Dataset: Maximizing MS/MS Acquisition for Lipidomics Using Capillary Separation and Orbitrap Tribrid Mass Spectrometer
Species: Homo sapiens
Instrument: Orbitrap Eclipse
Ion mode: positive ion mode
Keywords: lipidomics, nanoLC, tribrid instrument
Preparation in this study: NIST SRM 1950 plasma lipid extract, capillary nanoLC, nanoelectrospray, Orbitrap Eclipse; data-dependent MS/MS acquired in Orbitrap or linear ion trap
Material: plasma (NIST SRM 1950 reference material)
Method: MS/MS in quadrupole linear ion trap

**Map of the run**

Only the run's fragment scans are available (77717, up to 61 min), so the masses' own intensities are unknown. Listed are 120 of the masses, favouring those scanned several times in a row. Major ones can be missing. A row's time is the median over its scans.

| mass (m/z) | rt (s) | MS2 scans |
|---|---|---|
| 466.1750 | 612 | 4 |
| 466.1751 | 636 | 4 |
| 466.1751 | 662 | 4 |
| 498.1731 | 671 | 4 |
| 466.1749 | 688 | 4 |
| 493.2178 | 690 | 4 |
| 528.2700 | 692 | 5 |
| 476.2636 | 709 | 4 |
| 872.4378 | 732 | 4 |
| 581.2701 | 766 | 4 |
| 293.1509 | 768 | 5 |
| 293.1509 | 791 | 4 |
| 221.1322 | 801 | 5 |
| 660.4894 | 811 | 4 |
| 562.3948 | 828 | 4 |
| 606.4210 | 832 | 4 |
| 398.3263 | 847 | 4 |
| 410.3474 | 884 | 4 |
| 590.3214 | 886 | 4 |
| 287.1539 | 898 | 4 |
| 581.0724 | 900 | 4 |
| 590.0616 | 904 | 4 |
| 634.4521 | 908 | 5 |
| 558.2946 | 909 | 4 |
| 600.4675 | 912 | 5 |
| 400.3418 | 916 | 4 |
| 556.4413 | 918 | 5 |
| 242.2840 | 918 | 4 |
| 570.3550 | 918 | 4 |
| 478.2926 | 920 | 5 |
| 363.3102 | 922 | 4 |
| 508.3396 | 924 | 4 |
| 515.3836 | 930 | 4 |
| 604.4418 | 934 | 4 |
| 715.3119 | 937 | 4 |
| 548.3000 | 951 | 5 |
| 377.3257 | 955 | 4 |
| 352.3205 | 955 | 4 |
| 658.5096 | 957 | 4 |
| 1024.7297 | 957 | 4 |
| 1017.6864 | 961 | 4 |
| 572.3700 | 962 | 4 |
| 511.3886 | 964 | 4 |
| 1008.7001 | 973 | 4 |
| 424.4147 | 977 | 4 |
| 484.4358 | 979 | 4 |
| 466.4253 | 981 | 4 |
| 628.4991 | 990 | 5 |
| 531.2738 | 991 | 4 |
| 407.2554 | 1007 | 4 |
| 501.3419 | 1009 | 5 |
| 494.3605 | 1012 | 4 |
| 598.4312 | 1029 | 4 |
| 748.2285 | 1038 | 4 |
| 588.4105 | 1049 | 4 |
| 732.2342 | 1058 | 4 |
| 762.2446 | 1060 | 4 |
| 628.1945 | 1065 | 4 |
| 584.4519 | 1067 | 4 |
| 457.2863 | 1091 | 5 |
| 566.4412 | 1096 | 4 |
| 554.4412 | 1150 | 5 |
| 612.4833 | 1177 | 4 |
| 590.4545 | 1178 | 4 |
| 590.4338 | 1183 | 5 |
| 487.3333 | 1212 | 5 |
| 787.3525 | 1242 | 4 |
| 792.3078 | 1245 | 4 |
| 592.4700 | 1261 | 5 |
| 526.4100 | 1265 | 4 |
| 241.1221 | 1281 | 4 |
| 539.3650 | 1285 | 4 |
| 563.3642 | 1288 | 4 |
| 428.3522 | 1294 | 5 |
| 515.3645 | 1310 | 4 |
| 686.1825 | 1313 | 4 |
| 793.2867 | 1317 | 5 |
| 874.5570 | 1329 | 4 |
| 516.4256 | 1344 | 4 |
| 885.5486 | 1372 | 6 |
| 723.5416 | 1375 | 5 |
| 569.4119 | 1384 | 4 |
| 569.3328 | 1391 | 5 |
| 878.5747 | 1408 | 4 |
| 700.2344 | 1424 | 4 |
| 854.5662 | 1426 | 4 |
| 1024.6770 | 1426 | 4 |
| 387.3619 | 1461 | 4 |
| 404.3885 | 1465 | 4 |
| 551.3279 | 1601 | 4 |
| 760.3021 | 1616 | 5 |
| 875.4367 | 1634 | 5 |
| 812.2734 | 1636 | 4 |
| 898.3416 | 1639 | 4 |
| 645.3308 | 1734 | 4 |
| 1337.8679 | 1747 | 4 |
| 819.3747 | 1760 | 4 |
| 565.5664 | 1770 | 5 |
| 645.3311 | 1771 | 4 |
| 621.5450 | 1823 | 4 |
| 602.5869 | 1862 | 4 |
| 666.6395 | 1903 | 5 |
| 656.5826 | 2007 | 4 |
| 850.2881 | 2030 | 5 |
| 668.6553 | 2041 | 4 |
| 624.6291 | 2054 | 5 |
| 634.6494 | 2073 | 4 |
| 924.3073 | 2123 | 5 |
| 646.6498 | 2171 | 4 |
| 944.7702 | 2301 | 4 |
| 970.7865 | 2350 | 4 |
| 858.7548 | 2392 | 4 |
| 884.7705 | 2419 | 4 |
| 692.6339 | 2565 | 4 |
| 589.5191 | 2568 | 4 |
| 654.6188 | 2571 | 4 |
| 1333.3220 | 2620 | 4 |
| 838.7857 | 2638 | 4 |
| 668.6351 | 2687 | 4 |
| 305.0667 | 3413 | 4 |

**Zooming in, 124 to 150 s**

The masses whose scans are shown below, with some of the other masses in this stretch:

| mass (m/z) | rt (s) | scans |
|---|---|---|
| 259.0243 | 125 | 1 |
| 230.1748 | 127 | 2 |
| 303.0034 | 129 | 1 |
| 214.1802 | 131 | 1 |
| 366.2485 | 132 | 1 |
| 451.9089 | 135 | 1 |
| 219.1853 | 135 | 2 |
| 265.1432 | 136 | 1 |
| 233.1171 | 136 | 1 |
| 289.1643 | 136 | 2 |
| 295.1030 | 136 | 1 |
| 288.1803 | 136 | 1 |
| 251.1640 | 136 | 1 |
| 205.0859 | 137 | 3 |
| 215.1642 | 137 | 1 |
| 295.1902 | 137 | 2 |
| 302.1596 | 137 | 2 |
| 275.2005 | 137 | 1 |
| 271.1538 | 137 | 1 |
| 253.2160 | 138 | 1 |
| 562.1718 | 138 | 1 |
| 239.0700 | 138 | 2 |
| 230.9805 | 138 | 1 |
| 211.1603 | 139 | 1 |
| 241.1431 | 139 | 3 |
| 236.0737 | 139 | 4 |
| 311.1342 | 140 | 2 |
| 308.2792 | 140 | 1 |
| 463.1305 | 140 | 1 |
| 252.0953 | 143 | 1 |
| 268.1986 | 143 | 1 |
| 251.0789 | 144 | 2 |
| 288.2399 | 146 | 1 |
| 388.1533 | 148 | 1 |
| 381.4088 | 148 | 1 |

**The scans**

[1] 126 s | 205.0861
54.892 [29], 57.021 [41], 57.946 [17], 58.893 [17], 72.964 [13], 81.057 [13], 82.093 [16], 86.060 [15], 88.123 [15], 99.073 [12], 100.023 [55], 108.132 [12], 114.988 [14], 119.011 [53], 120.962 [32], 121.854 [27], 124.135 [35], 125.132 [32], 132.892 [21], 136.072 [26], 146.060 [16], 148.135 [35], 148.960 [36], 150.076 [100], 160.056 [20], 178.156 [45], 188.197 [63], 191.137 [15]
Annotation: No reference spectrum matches. No formula scored well.

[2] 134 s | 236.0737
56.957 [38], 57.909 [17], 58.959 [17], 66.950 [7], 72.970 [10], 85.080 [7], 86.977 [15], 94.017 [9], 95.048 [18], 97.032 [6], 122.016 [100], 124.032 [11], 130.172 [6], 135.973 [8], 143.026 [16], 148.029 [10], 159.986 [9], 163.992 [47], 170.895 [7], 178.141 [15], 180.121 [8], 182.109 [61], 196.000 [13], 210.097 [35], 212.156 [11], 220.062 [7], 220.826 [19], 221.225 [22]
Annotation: The ion is C12H14NO2S+. A better scan would help confirm this. Much of the strong signal is not assigned to this ion.

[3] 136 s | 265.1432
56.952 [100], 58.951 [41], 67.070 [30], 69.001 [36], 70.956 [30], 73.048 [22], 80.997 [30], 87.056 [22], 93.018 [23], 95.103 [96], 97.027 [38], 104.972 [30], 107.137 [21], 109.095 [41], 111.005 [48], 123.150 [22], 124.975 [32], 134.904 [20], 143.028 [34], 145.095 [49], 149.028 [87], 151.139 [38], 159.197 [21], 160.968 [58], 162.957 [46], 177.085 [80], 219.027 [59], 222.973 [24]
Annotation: Tentative composition C15H21O4+. Much of the strong signal is not assigned to this ion.

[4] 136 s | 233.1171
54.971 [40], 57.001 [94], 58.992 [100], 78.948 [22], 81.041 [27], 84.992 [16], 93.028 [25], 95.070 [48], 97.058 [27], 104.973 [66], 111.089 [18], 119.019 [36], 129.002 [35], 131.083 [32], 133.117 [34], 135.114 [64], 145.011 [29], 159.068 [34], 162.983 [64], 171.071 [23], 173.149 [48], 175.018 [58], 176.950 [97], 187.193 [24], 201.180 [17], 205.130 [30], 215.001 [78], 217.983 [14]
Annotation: Tentative composition C14H17O3+. This ion alone may not settle the call. Much of the strong signal is not assigned to this ion.

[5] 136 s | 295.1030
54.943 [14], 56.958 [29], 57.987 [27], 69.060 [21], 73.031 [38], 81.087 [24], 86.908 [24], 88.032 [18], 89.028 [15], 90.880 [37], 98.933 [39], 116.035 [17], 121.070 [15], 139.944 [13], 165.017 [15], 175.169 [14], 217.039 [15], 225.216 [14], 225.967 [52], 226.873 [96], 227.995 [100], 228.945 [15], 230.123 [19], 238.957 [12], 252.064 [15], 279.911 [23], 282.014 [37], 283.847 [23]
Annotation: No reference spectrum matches. No formula scored well.

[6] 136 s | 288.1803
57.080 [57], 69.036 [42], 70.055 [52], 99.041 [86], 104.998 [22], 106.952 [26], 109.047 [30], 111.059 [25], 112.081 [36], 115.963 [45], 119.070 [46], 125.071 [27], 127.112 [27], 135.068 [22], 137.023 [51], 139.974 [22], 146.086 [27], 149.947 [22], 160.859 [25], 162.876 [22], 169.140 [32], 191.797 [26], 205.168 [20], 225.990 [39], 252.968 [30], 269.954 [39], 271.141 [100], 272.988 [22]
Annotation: Tentative composition C14H26NO5+. Much of the strong signal is not assigned to this ion.

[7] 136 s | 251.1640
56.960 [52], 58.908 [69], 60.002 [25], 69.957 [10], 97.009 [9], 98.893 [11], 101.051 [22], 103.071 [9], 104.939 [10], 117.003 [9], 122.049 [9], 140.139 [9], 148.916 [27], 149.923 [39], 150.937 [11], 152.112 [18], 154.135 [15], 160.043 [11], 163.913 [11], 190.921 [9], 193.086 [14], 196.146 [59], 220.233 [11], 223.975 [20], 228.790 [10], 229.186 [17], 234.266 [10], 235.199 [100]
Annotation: Tentative composition C15H23O3+. Much of the strong signal is not assigned to this ion.

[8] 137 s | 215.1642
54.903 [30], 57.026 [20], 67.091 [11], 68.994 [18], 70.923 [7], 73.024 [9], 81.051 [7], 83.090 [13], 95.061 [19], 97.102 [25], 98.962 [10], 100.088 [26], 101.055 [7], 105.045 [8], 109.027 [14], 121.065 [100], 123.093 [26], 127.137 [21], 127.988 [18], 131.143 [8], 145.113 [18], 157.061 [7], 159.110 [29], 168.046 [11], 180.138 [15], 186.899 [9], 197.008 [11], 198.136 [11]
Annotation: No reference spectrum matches. No formula scored well. Mass differences fit NH3 to 198.136.

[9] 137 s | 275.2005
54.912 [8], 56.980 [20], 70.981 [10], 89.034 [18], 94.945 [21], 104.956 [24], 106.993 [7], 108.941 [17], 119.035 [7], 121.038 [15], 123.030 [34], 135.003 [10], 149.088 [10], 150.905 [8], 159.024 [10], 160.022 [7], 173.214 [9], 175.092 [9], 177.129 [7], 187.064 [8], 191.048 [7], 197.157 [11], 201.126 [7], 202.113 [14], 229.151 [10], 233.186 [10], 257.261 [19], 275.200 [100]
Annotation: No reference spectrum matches. No formula scored well.

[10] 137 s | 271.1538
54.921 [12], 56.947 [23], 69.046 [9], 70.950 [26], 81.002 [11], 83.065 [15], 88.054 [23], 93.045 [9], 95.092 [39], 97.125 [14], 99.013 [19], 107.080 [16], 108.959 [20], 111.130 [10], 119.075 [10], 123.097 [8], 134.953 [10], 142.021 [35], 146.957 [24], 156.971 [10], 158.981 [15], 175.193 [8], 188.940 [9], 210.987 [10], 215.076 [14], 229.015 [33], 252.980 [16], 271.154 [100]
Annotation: Tentative composition C14H23O5+. This ion alone may not settle the call. Much of the strong signal is not assigned to this ion.

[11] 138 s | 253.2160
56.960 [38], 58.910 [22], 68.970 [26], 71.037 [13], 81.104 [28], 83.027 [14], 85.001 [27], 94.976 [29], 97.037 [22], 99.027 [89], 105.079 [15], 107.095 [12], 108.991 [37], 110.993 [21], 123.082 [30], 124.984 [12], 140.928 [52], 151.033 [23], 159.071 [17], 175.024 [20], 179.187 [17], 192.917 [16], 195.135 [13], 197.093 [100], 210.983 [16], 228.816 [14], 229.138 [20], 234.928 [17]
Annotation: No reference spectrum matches. No formula scored well.

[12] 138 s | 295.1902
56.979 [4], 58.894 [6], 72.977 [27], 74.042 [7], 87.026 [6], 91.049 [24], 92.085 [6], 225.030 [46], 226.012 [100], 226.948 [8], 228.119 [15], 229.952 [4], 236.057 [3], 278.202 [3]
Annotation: Reads as siloxane background ion. A better scan would help confirm this.

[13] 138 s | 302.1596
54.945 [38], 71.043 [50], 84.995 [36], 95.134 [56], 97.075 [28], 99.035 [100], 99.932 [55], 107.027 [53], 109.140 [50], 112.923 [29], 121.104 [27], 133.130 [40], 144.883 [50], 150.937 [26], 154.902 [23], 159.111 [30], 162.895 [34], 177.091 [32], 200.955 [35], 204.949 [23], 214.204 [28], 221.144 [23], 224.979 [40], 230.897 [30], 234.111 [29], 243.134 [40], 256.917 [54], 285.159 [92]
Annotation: The ion is C14H24NO6+. A better scan would help confirm this. Much of the strong signal is not assigned to this ion.

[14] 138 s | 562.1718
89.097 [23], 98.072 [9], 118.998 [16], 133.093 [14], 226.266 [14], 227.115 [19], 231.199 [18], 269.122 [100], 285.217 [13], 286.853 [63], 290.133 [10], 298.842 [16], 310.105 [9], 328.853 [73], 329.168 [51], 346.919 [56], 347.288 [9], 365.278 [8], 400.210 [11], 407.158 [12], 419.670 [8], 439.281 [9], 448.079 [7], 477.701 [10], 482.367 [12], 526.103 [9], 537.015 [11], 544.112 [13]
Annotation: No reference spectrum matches. No formula scored well.

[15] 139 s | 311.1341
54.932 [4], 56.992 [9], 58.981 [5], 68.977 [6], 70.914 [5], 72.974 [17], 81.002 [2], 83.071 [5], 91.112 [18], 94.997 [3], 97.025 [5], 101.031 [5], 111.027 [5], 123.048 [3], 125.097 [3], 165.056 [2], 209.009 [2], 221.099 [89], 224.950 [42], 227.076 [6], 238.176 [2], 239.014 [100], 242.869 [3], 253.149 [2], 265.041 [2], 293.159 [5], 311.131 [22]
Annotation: Reads as siloxane background ion. A better scan would help confirm this.

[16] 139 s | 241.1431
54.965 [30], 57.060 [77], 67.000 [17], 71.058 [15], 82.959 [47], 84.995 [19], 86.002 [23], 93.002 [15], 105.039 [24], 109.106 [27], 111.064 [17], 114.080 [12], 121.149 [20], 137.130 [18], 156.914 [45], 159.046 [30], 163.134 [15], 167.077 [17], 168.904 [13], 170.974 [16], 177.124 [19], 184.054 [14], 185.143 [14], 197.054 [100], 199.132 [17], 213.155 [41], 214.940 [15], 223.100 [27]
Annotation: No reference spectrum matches. No formula scored well. Mass differences fit C2H2O to 199.132.

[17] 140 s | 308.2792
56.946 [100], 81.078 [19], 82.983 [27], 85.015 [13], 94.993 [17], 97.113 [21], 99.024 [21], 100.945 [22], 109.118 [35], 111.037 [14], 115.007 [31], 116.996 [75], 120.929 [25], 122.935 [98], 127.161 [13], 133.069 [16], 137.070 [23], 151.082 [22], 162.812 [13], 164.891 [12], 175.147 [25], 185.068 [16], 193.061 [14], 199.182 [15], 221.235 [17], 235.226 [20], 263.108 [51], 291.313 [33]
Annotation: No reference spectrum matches. No formula scored well.

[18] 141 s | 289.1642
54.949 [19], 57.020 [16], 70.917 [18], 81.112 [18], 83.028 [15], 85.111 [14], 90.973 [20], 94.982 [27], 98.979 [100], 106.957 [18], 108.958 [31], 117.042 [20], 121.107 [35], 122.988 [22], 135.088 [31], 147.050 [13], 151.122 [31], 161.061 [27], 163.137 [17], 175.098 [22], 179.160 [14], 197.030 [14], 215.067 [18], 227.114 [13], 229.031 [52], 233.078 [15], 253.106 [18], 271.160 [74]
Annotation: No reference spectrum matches. No formula scored well.

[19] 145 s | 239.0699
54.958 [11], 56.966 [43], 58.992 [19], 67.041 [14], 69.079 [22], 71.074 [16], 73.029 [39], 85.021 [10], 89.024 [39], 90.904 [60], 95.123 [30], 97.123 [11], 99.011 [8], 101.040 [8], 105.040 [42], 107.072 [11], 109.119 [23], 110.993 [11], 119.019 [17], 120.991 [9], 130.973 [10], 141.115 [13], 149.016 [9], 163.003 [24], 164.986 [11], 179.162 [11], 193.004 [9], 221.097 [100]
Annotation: Tentative composition C15H11O3+. A better scan would help confirm this.

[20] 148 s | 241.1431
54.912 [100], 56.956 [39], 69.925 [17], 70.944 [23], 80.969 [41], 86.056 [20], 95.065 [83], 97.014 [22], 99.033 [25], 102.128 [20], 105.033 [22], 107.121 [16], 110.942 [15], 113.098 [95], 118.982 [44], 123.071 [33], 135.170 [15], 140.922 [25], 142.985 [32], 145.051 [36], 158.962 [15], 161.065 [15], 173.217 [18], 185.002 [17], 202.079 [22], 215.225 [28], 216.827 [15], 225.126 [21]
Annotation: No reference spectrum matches. No formula scored well.

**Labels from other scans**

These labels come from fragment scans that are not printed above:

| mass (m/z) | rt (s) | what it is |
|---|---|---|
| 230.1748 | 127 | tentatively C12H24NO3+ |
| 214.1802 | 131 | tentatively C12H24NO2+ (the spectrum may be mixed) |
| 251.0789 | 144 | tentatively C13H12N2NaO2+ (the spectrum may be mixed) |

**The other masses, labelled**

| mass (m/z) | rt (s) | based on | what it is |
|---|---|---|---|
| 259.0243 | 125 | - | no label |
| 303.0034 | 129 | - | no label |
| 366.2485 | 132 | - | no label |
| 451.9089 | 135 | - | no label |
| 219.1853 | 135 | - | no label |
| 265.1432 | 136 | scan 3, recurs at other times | tentatively C15H21O4+ (the spectrum may be mixed) (perhaps background, or a peak's tail) |
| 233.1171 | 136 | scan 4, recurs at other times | tentatively C14H17O3+ (the spectrum may be mixed) (perhaps background, or a peak's tail) |
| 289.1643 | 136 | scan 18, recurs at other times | no label (perhaps background, or a peak's tail) |
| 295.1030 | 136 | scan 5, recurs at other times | no label (perhaps background, or a peak's tail) |
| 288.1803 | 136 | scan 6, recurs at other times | tentatively C14H26NO5+ (the spectrum may be mixed) (perhaps background, or a peak's tail) |
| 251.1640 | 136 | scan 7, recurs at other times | tentatively C15H23O3+ (the spectrum may be mixed) (perhaps background, or a peak's tail) |
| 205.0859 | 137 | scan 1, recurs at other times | no label (perhaps background, or a peak's tail) |
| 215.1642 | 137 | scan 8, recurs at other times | no label (perhaps background, or a peak's tail) |
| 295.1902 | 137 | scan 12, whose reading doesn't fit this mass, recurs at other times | no label (perhaps background, or a peak's tail) |
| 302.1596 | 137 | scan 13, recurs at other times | probably C14H24NO6+ (the spectrum may be mixed) (perhaps background, or a peak's tail) |
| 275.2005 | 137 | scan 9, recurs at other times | no label (perhaps background, or a peak's tail) |
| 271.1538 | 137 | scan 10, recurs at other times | tentatively C14H23O5+ (the spectrum may be mixed) (perhaps background, or a peak's tail) |
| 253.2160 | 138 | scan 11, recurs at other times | no label (perhaps background, or a peak's tail) |
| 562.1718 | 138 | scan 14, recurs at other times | no label (perhaps background, or a peak's tail) |
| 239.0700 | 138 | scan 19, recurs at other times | tentatively C15H11O3+ (perhaps background, or a peak's tail) |
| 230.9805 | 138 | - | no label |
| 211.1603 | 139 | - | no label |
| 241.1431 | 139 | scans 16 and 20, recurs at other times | no label (perhaps background, or a peak's tail) |
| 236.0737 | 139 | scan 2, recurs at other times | probably C12H14NO2S+ (the spectrum may be mixed) (perhaps background, or a peak's tail) |
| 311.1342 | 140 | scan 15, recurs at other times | probably a siloxane background ion (perhaps background, or a peak's tail) |
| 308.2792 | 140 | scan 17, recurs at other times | no label (perhaps background, or a peak's tail) |
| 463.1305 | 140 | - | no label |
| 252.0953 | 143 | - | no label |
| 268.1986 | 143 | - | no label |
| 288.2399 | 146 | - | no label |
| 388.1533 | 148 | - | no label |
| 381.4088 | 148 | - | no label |